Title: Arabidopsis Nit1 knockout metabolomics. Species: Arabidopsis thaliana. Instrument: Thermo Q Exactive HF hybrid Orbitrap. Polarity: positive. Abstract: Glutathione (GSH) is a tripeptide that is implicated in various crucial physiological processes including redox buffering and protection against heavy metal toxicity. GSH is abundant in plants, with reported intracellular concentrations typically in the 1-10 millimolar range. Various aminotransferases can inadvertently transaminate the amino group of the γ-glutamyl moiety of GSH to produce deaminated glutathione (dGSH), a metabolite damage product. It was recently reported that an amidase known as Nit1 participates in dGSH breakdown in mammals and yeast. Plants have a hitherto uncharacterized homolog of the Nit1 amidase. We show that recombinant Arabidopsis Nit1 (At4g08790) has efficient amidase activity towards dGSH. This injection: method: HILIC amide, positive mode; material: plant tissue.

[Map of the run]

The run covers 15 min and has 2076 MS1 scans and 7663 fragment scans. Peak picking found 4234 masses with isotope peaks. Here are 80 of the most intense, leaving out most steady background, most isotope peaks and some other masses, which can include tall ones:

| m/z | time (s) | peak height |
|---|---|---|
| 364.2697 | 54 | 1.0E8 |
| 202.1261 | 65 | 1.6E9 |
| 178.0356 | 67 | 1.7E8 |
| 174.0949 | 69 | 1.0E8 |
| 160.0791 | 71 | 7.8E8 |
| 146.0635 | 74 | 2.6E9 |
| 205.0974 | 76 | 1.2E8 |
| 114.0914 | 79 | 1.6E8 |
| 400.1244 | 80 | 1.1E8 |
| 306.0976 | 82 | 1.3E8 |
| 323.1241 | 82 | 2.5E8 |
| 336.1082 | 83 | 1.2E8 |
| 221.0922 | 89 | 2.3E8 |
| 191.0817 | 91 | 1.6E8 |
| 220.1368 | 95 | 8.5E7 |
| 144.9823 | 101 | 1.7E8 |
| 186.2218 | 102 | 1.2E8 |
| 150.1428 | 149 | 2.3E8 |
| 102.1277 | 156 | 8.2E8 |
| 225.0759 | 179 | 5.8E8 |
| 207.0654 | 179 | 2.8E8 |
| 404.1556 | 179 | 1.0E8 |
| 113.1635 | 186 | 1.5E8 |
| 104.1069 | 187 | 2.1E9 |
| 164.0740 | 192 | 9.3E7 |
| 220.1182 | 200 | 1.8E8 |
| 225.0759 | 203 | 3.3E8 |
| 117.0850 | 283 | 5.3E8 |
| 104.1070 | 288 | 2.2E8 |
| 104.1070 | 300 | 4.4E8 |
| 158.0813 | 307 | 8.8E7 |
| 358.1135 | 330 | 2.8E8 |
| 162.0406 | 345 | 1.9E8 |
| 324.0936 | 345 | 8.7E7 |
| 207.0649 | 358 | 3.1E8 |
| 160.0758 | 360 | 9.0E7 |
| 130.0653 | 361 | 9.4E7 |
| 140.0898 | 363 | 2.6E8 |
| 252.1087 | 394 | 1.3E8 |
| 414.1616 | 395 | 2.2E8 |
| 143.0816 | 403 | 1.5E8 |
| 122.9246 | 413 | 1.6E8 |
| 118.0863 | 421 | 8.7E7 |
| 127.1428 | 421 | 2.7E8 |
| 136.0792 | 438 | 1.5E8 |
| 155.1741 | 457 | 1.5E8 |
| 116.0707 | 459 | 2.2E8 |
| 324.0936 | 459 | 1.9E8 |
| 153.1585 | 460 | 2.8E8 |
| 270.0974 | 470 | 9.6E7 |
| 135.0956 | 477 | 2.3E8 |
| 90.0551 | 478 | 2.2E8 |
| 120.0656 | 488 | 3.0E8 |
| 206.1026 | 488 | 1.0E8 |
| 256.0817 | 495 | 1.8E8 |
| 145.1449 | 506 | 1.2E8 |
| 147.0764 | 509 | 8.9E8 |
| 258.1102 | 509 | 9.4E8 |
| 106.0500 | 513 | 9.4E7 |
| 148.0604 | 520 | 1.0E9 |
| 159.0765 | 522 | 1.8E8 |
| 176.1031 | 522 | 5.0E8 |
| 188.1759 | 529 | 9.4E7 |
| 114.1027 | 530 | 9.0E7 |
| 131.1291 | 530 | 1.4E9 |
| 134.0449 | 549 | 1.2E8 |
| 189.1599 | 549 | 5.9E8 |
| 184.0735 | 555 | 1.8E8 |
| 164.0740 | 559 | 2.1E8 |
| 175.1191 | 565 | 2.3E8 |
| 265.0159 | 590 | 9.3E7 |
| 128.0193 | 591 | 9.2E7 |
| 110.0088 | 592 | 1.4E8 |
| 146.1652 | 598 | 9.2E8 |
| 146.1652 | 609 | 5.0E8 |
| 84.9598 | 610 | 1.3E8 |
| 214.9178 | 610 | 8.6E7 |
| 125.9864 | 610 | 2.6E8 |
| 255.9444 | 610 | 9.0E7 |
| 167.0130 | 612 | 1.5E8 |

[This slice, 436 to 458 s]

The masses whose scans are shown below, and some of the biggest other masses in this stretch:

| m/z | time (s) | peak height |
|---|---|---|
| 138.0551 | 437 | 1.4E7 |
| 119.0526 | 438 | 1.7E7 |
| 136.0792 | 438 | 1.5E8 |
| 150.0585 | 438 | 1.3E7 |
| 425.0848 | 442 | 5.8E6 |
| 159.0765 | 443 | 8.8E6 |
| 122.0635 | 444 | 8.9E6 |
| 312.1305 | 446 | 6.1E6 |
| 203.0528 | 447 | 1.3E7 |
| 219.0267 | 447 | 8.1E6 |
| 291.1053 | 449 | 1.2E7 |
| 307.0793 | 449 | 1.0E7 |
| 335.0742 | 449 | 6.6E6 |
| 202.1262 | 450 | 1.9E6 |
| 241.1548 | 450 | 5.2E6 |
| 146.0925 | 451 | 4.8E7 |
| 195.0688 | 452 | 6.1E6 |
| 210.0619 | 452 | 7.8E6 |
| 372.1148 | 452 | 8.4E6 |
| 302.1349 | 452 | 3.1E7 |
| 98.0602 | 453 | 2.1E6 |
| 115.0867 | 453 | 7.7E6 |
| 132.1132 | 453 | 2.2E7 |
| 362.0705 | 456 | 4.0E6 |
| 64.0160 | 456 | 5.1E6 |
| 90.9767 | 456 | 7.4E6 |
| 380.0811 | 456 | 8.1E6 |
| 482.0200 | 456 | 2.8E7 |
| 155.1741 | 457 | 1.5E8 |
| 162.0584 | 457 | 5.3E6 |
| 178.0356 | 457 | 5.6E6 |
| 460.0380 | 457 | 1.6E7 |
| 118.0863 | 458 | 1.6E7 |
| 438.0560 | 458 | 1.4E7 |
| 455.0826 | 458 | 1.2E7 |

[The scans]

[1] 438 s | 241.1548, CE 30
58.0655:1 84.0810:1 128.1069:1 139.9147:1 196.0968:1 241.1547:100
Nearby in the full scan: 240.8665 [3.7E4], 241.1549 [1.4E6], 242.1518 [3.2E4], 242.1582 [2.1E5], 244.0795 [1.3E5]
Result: Ion formula C12H21N2O3+; adduct and structure open. This scan alone may not settle the call. Confidence 0.96.

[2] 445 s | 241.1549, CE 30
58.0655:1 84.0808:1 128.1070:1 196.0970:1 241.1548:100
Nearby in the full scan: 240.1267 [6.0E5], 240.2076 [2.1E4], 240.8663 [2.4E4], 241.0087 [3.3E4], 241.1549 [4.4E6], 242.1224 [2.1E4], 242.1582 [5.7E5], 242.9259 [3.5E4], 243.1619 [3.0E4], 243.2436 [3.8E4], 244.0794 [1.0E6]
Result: Ion formula C12H21N2O3+; adduct and structure open. Confidence 0.98.

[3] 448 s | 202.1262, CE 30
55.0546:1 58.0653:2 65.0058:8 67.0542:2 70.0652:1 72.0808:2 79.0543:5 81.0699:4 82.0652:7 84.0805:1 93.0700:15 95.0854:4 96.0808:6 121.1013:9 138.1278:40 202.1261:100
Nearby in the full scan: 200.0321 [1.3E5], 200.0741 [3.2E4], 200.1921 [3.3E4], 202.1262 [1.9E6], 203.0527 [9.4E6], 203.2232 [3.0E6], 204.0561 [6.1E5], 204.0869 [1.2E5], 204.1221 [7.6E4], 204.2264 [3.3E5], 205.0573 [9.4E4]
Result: C10H19NOS, seen as [M+H]+. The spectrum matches 9-methanesulfinylnonanenitrile, CS(=O)CCCCCCCCC#N (MSI level 2). No standard was run, so an isomer is possible. Compound class: Organosulfur compounds / Sulfoxides.

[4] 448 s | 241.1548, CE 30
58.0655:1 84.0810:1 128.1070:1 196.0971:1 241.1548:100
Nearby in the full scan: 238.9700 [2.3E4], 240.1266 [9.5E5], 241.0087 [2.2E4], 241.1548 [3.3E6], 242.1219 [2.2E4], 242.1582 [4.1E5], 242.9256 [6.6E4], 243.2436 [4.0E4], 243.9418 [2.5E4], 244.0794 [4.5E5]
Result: Ion formula C12H21N2O3+; adduct and structure open. Confidence 0.98.

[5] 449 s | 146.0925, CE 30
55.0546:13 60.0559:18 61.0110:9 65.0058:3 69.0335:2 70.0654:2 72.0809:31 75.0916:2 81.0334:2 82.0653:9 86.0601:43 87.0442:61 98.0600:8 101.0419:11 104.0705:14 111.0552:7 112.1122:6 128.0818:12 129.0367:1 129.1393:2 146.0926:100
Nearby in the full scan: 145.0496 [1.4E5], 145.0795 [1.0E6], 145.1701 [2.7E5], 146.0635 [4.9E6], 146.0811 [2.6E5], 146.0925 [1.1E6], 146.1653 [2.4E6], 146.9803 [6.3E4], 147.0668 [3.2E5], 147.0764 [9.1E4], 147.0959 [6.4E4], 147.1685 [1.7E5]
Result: Likely formula C5H11N3O2 ([M+H]+, ion C5H12N3O2+). Confidence 0.99. Class: Carboxylic acids and derivatives.
Possible structures for C5H11N3O2 [M+H]+ (probability):
- 43% 4-guanidinobutanoic acid, NC(N)=NCCCC(=O)O
- 9% 4-(hydrazinylmethylideneamino)butanoic acid, NN=CNCCCC(=O)O
- 48% none of these

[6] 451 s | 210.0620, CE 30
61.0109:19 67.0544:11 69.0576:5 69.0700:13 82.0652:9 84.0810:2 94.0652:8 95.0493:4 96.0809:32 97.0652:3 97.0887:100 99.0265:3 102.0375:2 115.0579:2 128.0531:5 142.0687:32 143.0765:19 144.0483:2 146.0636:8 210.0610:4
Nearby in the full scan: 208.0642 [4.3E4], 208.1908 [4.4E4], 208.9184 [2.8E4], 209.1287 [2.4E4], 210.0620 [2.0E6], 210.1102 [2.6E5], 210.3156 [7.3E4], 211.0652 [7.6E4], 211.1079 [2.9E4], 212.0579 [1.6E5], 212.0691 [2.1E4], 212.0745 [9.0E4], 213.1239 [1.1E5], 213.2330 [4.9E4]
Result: The ion is best explained as C7H16NO2S2+.

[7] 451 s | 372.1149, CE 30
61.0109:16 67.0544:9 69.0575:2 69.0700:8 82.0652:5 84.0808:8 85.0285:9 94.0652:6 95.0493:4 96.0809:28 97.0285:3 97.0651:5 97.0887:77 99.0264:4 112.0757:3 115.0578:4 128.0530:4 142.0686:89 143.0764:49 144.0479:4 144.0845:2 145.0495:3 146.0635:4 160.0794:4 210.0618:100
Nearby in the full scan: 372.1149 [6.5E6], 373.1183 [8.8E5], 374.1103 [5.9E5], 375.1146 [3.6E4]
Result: Likely formula C13H25NO7S2 ([M+H]+, ion C13H26NO7S2+). Confidence 0.98. Class: Organooxygen compounds.

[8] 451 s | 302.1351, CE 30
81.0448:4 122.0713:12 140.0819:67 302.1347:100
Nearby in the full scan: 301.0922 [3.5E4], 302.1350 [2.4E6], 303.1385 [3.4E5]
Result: Likely formula C12H19N3O6 ([M+H]+, ion C12H20N3O6+). Confidence 0.99. Class: Organooxygen compounds.
Possible structures for C12H19N3O6 [M+H]+ (probability):
- 16% Cc1ncc(COC2OC(CO)C(O)C(O)C2O)c(N)n1 (in silico)
- 84% none of these

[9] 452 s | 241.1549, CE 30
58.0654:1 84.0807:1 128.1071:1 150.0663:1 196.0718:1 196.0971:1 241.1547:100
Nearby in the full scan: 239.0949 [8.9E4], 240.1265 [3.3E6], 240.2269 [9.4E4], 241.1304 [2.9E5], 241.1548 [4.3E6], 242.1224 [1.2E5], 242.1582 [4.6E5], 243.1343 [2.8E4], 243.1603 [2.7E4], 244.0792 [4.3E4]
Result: Ion formula C12H21N2O3+; adduct and structure open. Confidence 0.99.

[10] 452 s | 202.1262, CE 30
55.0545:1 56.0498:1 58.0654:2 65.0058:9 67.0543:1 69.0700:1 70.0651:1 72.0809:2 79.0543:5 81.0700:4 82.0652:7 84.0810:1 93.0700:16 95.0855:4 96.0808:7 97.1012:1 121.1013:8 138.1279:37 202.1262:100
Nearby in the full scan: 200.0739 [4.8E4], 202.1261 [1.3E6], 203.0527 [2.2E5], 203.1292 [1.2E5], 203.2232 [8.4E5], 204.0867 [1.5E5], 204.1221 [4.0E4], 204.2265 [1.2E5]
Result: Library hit: 9-methanesulfinylnonanenitrile; C10H19NOS; [M+H]+; CS(=O)CCCCCCCCC#N. Belongs to Organosulfur compounds / Sulfoxides.

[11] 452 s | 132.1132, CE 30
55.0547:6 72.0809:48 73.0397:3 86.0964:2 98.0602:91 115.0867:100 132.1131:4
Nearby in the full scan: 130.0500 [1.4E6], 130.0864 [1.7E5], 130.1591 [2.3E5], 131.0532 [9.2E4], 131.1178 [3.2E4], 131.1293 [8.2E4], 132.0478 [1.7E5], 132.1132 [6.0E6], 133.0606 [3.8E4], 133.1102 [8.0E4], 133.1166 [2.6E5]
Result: Tentatively N-carbamoylputrescine, NCCCCNC(N)=O (C5H13N3O, [M+H]+). Confidence 0.69. Class: Carboximidic acids and derivatives.
Possible structures for C5H13N3O [M+H]+ (probability):
- 69% N-carbamoylputrescine, NCCCCNC(N)=O
- 31% none of these

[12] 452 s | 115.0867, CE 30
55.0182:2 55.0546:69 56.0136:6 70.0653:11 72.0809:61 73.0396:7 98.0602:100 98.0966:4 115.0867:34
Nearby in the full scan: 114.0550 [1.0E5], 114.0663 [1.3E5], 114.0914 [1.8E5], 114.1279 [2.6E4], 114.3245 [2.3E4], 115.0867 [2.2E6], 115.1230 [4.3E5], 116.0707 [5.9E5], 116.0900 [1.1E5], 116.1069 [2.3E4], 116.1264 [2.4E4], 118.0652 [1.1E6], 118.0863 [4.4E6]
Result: Elutes with scan 11, and together they fit one molecule, C5H13N3O, as [M+H]+ there and [M+H-NH3]+ here. That would make the ion C5H11N2O+.

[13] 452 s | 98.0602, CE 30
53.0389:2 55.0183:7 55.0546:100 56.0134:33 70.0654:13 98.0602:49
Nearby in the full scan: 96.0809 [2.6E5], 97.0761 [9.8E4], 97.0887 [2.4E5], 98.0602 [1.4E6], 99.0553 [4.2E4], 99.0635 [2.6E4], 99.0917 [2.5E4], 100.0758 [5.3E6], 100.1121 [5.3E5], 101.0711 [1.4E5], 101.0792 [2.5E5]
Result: Ion formula C5H8NO+; adduct and structure open. Confidence 1.00.

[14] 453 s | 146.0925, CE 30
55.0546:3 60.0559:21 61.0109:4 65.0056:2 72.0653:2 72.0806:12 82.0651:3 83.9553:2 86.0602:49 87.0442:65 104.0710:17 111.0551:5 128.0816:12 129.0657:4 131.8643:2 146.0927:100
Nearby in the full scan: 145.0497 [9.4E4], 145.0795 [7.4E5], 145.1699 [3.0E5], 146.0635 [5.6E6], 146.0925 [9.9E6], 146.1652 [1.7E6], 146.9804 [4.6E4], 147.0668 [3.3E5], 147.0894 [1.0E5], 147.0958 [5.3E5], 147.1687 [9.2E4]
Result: [M+H]+, C5H11N3O2, NC(N)=NCCCC(=O)O, 4-guanidinobutanoic acid [level 2] A positional isomer or stereoisomer could give the same spectrum. Compound class: Carboxylic acids and derivatives.

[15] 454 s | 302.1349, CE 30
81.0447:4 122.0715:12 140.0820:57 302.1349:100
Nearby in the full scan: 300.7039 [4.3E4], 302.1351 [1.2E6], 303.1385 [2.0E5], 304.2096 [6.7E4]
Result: Likely formula C12H19N3O6 ([M+H]+, ion C12H20N3O6+). Confidence 0.99. Class: Organooxygen compounds.
Possible structures for C12H19N3O6 [M+H]+ (probability):
- 16% Cc1ncc(COC2OC(CO)C(O)C(O)C2O)c(N)n1 (in silico)
- 84% none of these

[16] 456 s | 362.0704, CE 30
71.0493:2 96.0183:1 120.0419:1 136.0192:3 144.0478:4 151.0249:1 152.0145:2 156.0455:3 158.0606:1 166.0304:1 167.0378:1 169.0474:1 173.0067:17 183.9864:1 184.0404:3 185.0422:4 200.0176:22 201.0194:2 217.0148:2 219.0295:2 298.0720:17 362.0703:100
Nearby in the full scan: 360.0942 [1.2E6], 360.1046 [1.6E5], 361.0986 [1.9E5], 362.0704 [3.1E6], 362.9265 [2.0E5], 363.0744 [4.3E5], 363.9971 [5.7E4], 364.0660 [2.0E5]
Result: Likely formula C12H21NO6S2 ([M+Na]+, ion C12H21NNaO6S2+). Confidence 0.97. Class: Organooxygen compounds.
Possible structures for C12H21NO6S2 [M+Na]+ (probability):
- 16% C[S+]([O-])C=CCCC(=N)SC1OC(CO)C(O)C(O)C1O (in silico)
- 7% CSC=CCCC(=NO)SC1OC(CO)C(O)C(O)C1O
- 77% none of these

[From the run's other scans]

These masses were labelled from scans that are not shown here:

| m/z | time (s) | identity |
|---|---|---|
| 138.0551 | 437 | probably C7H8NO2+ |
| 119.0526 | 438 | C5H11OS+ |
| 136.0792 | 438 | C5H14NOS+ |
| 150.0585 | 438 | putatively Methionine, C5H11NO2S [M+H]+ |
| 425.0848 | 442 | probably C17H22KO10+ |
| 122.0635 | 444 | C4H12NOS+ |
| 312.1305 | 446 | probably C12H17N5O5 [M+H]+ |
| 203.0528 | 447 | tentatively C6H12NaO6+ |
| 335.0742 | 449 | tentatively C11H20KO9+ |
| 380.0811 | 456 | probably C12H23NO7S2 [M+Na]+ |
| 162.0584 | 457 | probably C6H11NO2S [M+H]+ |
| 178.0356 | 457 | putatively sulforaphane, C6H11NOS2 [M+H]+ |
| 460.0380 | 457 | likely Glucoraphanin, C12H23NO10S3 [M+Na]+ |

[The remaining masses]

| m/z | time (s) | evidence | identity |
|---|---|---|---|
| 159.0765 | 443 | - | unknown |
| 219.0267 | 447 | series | likely an ethoxylated polymer, one of a series 44.026 Da apart in neutral mass |
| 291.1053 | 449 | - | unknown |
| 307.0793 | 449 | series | likely an ethoxylated polymer, one of a series 44.026 Da apart in neutral mass |
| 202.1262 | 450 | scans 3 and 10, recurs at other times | putatively 9-methanesulfinylnonanenitrile, C10H19NOS [M+H]+ (perhaps background, or a peak's tail) |
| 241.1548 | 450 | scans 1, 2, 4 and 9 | probably C12H21N2O3+ |
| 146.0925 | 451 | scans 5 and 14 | putatively 4-guanidinobutanoic acid, C5H11N3O2 [M+H]+ |
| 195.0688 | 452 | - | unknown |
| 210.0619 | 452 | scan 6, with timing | C7H16NO2S2+, probably an in-source fragment of the molecule that gives 372.1148 (C13H25NO7S2) |
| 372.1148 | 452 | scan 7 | probably C13H25NO7S2 [M+H]+ |
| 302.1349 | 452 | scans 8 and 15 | probably C12H19N3O6 [M+H]+ |
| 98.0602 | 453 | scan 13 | C5H8NO+ |
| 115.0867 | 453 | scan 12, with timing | probably [M+H-NH3]+ of the molecule that gives 132.1132 (tentatively N-carbamoylputrescine) |
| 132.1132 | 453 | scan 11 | tentatively N-carbamoylputrescine, C5H13N3O [M+H]+ |
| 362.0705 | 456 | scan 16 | probably C12H21NO6S2 [M+Na]+ |
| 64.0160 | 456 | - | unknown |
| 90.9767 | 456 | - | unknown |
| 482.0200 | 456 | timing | probably [M+2Na-H]+ of the molecule that gives 460.0380 (likely Glucoraphanin) |
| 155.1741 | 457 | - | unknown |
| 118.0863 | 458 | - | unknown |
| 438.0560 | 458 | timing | probably [M+H]+ of the molecule that gives 460.0380 (likely Glucoraphanin) |
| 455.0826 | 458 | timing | probably [M+NH4]+ of the molecule that gives 460.0380 (likely Glucoraphanin) |

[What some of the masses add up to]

- At 452 s, 2 masses probably come from one molecule, C13H25NO7S2: 372.1148 [M+H]+ and 210.0619 fragment.
- At 453 s, 2 masses probably come from one molecule, tentatively N-carbamoylputrescine (C5H13N3O): 132.1132 [M+H]+ and 115.0867 [M+H-NH3]+.
- At 457 s, 4 masses probably come from one molecule, likely Glucoraphanin (C12H23NO10S3): 460.0380 [M+Na]+, 438.0560 [M+H]+, 455.0826 [M+NH4]+ and 482.0200 [M+2Na-H]+.